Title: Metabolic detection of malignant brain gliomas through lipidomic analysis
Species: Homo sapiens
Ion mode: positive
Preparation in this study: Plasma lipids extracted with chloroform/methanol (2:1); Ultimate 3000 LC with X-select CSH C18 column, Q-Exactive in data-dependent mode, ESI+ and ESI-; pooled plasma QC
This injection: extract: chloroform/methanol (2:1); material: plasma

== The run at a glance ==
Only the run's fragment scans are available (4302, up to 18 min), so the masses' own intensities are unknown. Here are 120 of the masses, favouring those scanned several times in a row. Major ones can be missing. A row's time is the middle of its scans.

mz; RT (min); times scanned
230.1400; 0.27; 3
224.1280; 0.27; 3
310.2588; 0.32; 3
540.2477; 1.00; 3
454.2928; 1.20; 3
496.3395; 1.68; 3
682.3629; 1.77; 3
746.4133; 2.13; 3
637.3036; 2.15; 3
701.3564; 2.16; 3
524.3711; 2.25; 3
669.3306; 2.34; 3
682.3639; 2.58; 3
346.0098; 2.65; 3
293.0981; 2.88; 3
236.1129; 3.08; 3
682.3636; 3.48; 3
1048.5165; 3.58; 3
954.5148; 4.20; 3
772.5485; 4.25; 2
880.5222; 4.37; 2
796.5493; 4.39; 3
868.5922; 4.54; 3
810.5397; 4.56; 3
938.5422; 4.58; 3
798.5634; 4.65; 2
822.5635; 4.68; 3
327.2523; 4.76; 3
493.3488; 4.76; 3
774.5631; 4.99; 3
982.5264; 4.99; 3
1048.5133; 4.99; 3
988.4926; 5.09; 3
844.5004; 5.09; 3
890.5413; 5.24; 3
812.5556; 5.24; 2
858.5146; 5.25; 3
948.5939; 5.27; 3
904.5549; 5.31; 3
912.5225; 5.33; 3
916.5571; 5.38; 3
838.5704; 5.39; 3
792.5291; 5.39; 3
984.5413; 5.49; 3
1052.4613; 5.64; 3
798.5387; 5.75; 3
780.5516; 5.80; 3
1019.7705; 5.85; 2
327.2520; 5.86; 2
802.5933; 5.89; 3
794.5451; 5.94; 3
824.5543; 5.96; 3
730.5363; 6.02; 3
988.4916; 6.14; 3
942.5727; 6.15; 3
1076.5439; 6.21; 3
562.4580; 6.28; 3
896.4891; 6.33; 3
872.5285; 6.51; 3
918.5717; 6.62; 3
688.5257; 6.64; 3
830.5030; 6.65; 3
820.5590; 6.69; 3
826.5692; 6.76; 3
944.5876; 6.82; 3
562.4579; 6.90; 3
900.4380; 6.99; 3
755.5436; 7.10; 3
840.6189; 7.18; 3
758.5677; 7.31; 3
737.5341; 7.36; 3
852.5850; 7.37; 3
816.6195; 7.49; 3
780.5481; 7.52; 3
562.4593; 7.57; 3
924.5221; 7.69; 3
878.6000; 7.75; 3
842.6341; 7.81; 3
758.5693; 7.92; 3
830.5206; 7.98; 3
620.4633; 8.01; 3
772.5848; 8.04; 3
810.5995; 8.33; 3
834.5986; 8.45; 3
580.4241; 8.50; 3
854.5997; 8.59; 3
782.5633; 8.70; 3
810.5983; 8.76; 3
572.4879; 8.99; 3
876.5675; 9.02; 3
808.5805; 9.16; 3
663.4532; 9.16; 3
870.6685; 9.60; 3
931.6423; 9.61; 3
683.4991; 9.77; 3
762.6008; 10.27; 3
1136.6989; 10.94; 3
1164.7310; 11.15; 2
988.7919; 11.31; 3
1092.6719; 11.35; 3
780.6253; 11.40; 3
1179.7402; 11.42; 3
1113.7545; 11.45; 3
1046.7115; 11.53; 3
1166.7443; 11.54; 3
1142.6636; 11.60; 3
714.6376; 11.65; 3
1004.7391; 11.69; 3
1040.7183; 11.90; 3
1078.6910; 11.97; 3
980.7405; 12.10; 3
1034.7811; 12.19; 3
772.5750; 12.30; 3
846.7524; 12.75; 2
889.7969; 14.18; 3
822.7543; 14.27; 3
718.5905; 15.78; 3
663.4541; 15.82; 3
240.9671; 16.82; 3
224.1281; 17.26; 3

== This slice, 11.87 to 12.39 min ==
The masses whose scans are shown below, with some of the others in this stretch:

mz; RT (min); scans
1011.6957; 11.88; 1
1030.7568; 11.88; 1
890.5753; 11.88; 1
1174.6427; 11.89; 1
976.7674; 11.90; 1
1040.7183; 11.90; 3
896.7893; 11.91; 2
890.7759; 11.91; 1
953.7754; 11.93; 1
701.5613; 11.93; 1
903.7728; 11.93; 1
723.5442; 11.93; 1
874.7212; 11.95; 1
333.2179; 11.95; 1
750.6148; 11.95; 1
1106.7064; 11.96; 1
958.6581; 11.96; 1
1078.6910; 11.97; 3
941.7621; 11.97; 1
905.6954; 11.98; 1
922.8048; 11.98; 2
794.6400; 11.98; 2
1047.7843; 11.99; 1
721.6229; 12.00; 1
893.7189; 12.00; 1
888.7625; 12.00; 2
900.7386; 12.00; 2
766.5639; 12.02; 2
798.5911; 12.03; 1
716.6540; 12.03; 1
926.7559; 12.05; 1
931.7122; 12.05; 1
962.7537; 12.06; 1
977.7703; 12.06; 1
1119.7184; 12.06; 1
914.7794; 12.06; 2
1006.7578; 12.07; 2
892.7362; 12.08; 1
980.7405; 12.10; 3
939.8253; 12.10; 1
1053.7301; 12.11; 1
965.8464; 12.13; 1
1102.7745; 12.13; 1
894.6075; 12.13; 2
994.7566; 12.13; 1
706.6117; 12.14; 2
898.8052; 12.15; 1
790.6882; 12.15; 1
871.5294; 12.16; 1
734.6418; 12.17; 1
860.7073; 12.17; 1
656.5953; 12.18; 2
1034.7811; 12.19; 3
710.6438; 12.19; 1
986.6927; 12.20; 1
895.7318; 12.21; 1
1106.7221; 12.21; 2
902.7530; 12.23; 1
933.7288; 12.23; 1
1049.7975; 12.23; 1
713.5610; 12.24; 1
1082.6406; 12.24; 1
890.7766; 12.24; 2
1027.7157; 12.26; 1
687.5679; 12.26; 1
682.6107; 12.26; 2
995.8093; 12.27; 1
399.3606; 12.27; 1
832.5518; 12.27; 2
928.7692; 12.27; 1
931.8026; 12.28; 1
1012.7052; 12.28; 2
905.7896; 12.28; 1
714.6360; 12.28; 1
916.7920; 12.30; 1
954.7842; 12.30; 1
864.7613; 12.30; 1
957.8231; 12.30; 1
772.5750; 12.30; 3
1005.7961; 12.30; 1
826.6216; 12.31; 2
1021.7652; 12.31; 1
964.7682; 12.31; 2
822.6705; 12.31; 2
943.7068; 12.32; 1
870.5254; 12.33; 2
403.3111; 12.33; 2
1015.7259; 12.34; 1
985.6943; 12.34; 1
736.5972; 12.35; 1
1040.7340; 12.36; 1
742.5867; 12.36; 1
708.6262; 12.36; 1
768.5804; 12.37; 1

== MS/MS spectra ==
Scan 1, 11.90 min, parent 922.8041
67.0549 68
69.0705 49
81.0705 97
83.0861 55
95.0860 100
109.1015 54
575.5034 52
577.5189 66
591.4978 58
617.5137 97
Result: C56H108NO8+; most likely C56H104O8 as [M+NH4]+. No structure assigned.
Peak assignments:
67.0549 C5H7+
69.0705 C5H9+
81.0705 C6H9+
83.0861 C6H11+
95.0860 C7H11+
109.1015 C8H13+
575.5034 C37H67O4+
577.5189 C37H69O4+
591.4978 C37H67O5+

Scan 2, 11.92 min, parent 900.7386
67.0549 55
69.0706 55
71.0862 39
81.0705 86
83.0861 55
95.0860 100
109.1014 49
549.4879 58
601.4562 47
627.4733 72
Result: By mass alone: 109.1014 C8H13+, 95.0860 C7H11+, 83.0861 C6H11+, 81.0705 C6H9+, 71.0862 C5H11+, 69.0706 C5H9+, 67.0549 C5H7+.

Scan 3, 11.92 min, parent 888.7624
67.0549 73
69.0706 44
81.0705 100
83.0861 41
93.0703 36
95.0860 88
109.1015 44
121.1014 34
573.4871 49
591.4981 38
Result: Ion formula probably C55H102NO7+.
Peak assignments:
67.0549 C5H7+
69.0706 C5H9+
81.0705 C6H9+
83.0861 C6H11+
93.0703 C7H9+
95.0860 C7H11+
109.1015 C8H13+
121.1014 C9H13+
573.4871 C37H65O4+
591.4981 C37H67O5+

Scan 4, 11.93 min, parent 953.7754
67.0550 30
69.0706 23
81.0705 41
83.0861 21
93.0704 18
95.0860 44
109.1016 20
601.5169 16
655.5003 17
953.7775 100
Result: C58H106NaO8+; most likely C58H106O8 as [M+Na]+. No structure assigned. Another ion of the same compound would help confirm this.
Peak assignments:
67.0550 C5H7+
69.0706 C5H9+
81.0705 C6H9+
83.0861 C6H11+
93.0704 C7H9+
95.0860 C7H11+
109.1016 C8H13+
953.7775 C58H106NaO8+ (precursor)

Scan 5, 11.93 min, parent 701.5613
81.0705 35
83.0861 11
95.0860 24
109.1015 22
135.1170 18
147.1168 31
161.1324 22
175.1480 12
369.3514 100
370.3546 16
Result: By mass alone: 147.1168 C11H15+, 135.1170 C10H15+, 109.1015 C8H13+, 95.0860 C7H11+, 83.0861 C6H11+, 81.0705 C6H9+.

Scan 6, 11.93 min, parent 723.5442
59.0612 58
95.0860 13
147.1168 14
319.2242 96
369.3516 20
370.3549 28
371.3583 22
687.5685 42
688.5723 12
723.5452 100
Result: Neutral losses: HCl to 687.5685. By mass alone: 147.1168 C11H15+, 95.0860 C7H11+, 59.0612 C2H7N2+.

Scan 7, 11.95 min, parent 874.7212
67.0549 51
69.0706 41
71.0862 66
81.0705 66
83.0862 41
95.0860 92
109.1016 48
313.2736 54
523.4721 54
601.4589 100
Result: By mass alone: 109.1016 C8H13+, 95.0860 C7H11+, 83.0862 C6H11+, 81.0705 C6H9+, 71.0862 C5H11+, 69.0706 C5H9+, 67.0549 C5H7+.

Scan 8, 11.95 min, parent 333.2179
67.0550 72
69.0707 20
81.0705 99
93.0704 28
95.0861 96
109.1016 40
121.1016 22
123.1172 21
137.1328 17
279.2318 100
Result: By mass alone: 137.1328 C10H17+, 123.1172 C9H15+, 121.1016 C9H13+, 109.1016 C8H13+, 95.0861 C7H11+, 93.0704 C7H9+, 81.0705 C6H9+, 69.0707 C5H9+, 67.0550 C5H7+.

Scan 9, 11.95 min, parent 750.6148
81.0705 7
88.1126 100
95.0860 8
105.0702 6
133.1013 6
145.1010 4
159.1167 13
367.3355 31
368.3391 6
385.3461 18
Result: By mass alone: 133.1013 C10H13+, 105.0702 C8H9+, 95.0860 C7H11+, 88.1126 C5H14N+, 81.0705 C6H9+. Candidate ion formulas, none certain: C52H80NO2+ 0.18.

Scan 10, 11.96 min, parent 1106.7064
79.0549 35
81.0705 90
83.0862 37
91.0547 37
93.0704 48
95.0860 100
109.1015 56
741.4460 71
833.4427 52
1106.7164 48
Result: By mass alone: 109.1015 C8H13+, 95.0860 C7H11+, 93.0704 C7H9+, 91.0547 C7H7+, 83.0862 C6H11+, 81.0705 C6H9+, 79.0549 C6H7+. Possible markers: 91.0547 (benzyl or tropylium).

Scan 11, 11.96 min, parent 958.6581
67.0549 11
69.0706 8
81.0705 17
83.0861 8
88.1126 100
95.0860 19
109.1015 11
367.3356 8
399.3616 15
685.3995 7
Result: By mass alone: 109.1015 C8H13+, 95.0860 C7H11+, 88.1126 C5H14N+, 83.0861 C6H11+, 81.0705 C6H9+, 69.0706 C5H9+, 67.0549 C5H7+.

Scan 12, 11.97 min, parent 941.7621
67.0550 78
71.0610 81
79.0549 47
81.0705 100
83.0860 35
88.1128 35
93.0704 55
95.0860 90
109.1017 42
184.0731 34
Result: By mass alone: 109.1017 C8H13+, 95.0860 C7H11+, 93.0704 C7H9+, 88.1128 C5H14N+, 83.0860 C6H11+, 81.0705 C6H9+, 79.0549 C6H7+, 71.0610 C3H7N2+, 67.0550 C5H7+.

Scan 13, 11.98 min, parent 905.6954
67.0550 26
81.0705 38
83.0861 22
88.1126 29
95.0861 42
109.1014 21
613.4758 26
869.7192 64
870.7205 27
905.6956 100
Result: Neutral losses: HCl to 869.7192. By mass alone: 109.1014 C8H13+, 95.0861 C7H11+, 88.1126 C5H14N+, 83.0861 C6H11+, 81.0705 C6H9+, 67.0550 C5H7+.

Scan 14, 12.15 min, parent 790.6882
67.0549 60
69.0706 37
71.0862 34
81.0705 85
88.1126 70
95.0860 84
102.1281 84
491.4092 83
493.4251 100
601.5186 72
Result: The ion is C49H92NO6+. Likely class: Glycerolipids.
Peak assignments:
67.0549 C5H7+
69.0706 C5H9+
71.0862 C5H11+
81.0705 C6H9+
95.0860 C7H11+
491.4092 C31H55O4+
493.4251 C31H57O4+
601.5186 C39H69O4+ (loss of C10H23NO2)

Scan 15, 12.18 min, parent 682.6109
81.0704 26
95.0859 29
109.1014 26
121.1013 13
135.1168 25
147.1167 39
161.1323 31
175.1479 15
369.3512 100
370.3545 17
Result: Likely the lipid CE 18:2;O (C45H76O3, [M+NH4]+).
Peak assignments:
81.0704 C6H9+
95.0859 C7H11+
109.1014 C8H13+
121.1013 C9H13+
135.1168 C10H15+
147.1167 C11H15+
161.1323 C12H17+
175.1479 C13H19+
369.3512 C27H45+

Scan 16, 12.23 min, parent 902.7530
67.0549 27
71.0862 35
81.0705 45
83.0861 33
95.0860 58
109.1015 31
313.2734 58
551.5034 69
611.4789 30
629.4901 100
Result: Ion formula probably C59H100NO5+. Another ion of the same compound would help confirm this.
Peak assignments:
67.0549 C5H7+
71.0862 C5H11+
81.0705 C6H9+
83.0861 C6H11+
95.0860 C7H11+
109.1015 C8H13+
313.2734 C19H37O3+
551.5034 C35H67O4+
629.4901 C43H65O3+

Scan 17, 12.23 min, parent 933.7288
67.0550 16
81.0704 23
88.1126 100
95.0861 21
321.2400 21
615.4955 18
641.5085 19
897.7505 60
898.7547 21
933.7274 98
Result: Ion formula probably C58H102KO6+. Another ion of the same compound would help confirm this.

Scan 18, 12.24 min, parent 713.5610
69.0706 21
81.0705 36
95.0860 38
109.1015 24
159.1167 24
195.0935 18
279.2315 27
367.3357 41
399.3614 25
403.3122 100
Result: By mass alone: 109.1015 C8H13+, 95.0860 C7H11+, 81.0705 C6H9+, 69.0706 C5H9+.

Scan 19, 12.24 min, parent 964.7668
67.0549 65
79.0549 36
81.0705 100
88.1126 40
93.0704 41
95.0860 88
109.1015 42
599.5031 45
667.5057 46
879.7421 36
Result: By mass alone: 109.1015 C8H13+, 95.0860 C7H11+, 93.0704 C7H9+, 88.1126 C5H14N+, 81.0705 C6H9+, 79.0549 C6H7+, 67.0549 C5H7+.

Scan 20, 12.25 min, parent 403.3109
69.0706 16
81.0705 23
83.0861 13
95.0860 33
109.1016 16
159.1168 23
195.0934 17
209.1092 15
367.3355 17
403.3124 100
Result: Neutral losses: HCl to 367.3355. By mass alone: 159.1168 C12H15+, 109.1016 C8H13+, 95.0860 C7H11+, 83.0861 C6H11+, 81.0705 C6H9+, 69.0706 C5H9+. Candidate ion formulas, none certain: C28H39N2+ 0.40.

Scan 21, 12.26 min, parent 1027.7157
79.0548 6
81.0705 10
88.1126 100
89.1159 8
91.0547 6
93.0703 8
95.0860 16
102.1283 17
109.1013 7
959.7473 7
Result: By mass alone: 109.1013 C8H13+, 102.1283 C6H16N+, 95.0860 C7H11+, 93.0703 C7H9+, 91.0547 C7H7+, 88.1126 C5H14N+, 81.0705 C6H9+, 79.0548 C6H7+.

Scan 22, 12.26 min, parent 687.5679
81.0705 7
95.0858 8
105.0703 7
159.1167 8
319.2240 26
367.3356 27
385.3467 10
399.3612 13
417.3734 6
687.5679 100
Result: Appears at about the same time as scan 15, and the two masses fit one molecule, C45H76O3, as [M+NH4]+ there and [M+Na]+ here. So this ion is probably C45H76NaO3+.
Peak assignments:
81.0705 C6H9+
95.0858 C7H11+
105.0703 C8H9+
159.1167 C12H15+
319.2240 C18H32NaO3+
687.5679 C45H76NaO3+ (precursor)

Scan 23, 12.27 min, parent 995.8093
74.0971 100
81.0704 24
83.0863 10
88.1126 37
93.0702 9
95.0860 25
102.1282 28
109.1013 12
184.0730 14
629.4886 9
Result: By mass alone: 109.1013 C8H13+, 102.1282 C6H16N+, 95.0860 C7H11+, 93.0702 C7H9+, 88.1126 C5H14N+, 83.0863 C6H11+, 81.0704 C6H9+, 74.0971 C4H12N+.

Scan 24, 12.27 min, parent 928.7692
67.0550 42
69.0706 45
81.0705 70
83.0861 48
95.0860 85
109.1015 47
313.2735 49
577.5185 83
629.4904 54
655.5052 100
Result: By mass alone: 109.1015 C8H13+, 95.0860 C7H11+, 83.0861 C6H11+, 81.0705 C6H9+, 69.0706 C5H9+, 67.0550 C5H7+.

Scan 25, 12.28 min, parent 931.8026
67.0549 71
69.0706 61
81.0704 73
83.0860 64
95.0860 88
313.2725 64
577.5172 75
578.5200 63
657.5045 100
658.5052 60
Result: By mass alone: 95.0860 C7H11+, 83.0860 C6H11+, 81.0704 C6H9+, 69.0706 C5H9+, 67.0549 C5H7+.

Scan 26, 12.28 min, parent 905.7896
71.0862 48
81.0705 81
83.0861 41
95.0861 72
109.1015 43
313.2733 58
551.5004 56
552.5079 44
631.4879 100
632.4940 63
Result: Ion formula probably C55H105N2O7+. Another ion of the same compound would help confirm this.
Peak assignments:
71.0862 C5H11+
81.0705 C6H9+
83.0861 C6H11+
95.0861 C7H11+
109.1015 C8H13+
313.2733 C19H37O3+

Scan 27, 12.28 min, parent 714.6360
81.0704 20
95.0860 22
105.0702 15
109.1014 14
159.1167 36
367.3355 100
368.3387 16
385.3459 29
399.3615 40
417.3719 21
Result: C46H84NO4+; most likely C46H80O4 as [M+NH4]+. No structure assigned.
Ranked candidates for C46H80O4 [M+NH4]+:
CCCCCCCCC=CCCCCCCCCOC(=O)OC1CC(O)CC2=CCC3C4CCC(C(C)CCCC(C)C)C4(C)CCC3C21C 10%
other 90%
Peak assignments:
81.0704 C6H9+
95.0860 C7H11+
105.0702 C8H9+
109.1014 C8H13+
159.1167 C12H15+
367.3355 C27H43+
385.3459 C27H45O+
399.3615 C28H47O+
417.3719 C28H49O2+

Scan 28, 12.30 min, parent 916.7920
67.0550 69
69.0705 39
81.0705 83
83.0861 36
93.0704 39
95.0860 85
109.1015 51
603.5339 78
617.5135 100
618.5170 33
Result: Ion formula probably C57H106NO7+.
Peak assignments:
67.0550 C5H7+
69.0705 C5H9+
81.0705 C6H9+
83.0861 C6H11+
93.0704 C7H9+
95.0860 C7H11+
109.1015 C8H13+
603.5339 C39H71O4+
617.5135 C39H69O5+

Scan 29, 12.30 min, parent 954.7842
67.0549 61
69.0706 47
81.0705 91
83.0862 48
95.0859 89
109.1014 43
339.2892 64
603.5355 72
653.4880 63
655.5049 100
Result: By mass alone: 109.1014 C8H13+, 95.0859 C7H11+, 83.0862 C6H11+, 81.0705 C6H9+, 69.0706 C5H9+, 67.0549 C5H7+.

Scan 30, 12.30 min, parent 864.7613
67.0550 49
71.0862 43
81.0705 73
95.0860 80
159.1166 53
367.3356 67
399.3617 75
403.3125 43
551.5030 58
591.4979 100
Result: By mass alone: 95.0860 C7H11+, 81.0705 C6H9+, 71.0862 C5H11+, 67.0550 C5H7+.

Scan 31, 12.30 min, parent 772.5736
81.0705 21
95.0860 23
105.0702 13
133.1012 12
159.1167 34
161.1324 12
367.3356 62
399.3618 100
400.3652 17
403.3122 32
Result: By mass alone: 161.1324 C12H17+, 133.1012 C10H13+, 105.0702 C8H9+, 95.0860 C7H11+, 81.0705 C6H9+.

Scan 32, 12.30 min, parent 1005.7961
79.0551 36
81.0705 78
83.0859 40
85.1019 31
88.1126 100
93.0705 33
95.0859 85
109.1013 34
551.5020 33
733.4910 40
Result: By mass alone: 109.1013 C8H13+, 95.0859 C7H11+, 93.0705 C7H9+, 88.1126 C5H14N+, 85.1019 C6H13+, 83.0859 C6H11+, 81.0705 C6H9+, 79.0551 C6H7+.

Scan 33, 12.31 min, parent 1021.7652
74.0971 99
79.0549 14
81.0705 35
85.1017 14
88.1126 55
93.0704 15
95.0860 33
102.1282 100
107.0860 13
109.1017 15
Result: By mass alone: 109.1017 C8H13+, 107.0860 C8H11+, 102.1282 C6H16N+, 95.0860 C7H11+, 93.0704 C7H9+, 88.1126 C5H14N+, 85.1017 C6H13+, 81.0705 C6H9+, 79.0549 C6H7+, 74.0971 C4H12N+.

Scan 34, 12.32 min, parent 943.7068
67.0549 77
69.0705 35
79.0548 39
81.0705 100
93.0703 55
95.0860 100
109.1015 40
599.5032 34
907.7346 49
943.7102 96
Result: Ion formula probably C59H100KO6+.
Peak assignments:
67.0549 C5H7+
69.0705 C5H9+
79.0548 C6H7+
81.0705 C6H9+
93.0703 C7H9+
95.0860 C7H11+
109.1015 C8H13+
599.5032 C39H67O4+
943.7102 C59H100KO6+ (precursor)

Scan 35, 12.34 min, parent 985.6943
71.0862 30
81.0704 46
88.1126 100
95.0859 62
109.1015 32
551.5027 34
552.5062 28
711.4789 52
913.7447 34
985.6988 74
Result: By mass alone: 109.1015 C8H13+, 95.0859 C7H11+, 88.1126 C5H14N+, 81.0704 C6H9+, 71.0862 C5H11+.

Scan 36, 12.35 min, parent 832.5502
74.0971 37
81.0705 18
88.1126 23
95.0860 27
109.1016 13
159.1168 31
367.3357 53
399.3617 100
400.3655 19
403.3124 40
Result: By mass alone: 159.1168 C12H15+, 109.1016 C8H13+, 95.0860 C7H11+, 88.1126 C5H14N+, 81.0705 C6H9+, 74.0971 C4H12N+.

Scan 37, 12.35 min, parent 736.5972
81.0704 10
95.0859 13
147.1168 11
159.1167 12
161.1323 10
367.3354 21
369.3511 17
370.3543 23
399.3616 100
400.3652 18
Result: By mass alone: 147.1168 C11H15+, 95.0859 C7H11+, 81.0704 C6H9+. Candidate ion formulas, none certain: C46H78N3O4+ 0.14.

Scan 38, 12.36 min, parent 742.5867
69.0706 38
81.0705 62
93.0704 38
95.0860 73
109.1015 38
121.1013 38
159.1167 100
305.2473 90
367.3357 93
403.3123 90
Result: By mass alone: 159.1167 C12H15+, 121.1013 C9H13+, 109.1015 C8H13+, 95.0860 C7H11+, 93.0704 C7H9+, 81.0705 C6H9+, 69.0706 C5H9+. Candidate ion formulas, none certain: C42H80NO9+ 0.18.

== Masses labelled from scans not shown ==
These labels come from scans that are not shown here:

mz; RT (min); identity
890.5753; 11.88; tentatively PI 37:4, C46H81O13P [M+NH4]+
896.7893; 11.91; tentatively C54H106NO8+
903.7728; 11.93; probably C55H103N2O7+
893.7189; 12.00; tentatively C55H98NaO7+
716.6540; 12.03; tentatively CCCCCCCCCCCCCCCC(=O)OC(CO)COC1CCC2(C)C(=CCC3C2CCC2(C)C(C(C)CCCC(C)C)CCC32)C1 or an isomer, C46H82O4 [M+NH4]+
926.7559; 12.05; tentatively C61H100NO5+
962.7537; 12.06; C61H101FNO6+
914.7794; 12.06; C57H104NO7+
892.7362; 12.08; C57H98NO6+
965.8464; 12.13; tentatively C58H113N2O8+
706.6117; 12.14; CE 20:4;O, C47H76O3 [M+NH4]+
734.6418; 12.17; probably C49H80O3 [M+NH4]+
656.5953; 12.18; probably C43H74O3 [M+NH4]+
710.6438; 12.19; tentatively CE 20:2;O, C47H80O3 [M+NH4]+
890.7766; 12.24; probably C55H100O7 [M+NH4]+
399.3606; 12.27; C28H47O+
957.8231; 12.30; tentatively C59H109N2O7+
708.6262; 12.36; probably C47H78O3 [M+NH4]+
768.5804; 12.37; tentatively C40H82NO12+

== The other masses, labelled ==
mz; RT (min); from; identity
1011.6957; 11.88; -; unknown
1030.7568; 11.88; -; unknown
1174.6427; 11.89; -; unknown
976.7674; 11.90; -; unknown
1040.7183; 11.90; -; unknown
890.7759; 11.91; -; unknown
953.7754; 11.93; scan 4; probably C58H106O8 [M+Na]+
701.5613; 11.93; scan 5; unknown
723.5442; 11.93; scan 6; unknown
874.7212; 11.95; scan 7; unknown
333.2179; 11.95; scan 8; unknown
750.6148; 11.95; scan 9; unknown
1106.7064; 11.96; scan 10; unknown
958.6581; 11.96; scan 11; unknown
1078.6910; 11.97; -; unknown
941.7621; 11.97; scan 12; unknown
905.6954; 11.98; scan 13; unknown
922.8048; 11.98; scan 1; probably C56H104O8 [M+NH4]+
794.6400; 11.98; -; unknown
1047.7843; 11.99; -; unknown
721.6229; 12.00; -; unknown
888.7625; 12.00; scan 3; tentatively C55H102NO7+
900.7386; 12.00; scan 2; unknown
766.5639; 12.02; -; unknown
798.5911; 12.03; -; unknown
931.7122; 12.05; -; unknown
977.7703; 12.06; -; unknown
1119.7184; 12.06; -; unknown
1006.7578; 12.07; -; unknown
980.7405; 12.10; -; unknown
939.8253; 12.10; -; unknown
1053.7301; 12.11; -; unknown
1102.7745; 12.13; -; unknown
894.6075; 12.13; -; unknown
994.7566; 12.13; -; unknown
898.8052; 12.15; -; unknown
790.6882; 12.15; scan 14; C49H92NO6+
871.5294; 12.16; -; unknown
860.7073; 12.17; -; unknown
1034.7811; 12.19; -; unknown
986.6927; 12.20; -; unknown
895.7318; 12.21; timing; probably [M+Na]+ of the molecule that gives 890.7766 (C55H100O7)
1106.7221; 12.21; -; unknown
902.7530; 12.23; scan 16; tentatively C59H100NO5+
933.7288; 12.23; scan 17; tentatively C58H102KO6+
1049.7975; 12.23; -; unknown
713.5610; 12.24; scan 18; unknown
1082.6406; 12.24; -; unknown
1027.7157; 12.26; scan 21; unknown
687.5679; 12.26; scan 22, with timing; probably [M+Na]+ of the molecule that gives 682.6107 (likely CE 18:2;O)
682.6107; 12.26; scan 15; likely CE 18:2;O, C45H76O3 [M+NH4]+
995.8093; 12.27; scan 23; unknown
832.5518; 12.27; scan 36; unknown
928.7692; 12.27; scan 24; unknown
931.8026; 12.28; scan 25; unknown
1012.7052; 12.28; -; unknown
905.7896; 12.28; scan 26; tentatively C55H105N2O7+
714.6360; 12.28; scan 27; probably C46H80O4 [M+NH4]+
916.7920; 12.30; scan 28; tentatively C57H106NO7+
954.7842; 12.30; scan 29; unknown
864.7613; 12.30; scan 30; unknown
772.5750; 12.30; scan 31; unknown
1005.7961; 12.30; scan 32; unknown
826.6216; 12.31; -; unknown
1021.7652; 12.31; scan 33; unknown
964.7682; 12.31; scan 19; unknown
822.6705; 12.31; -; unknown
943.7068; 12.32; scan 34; tentatively C59H100KO6+
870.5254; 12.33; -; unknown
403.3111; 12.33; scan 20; unknown
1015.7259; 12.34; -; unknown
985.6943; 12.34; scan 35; unknown
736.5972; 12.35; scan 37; unknown
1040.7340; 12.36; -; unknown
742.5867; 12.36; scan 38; unknown

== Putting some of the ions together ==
- At 12.24 min, 2 masses probably come from one molecule, C55H100O7: 890.7766 [M+NH4]+ and 895.7318 [M+Na]+.
- At 12.26 min, 2 masses probably come from one molecule, likely CE 18:2;O (C45H76O3): 682.6107 [M+NH4]+ and 687.5679 [M+Na]+.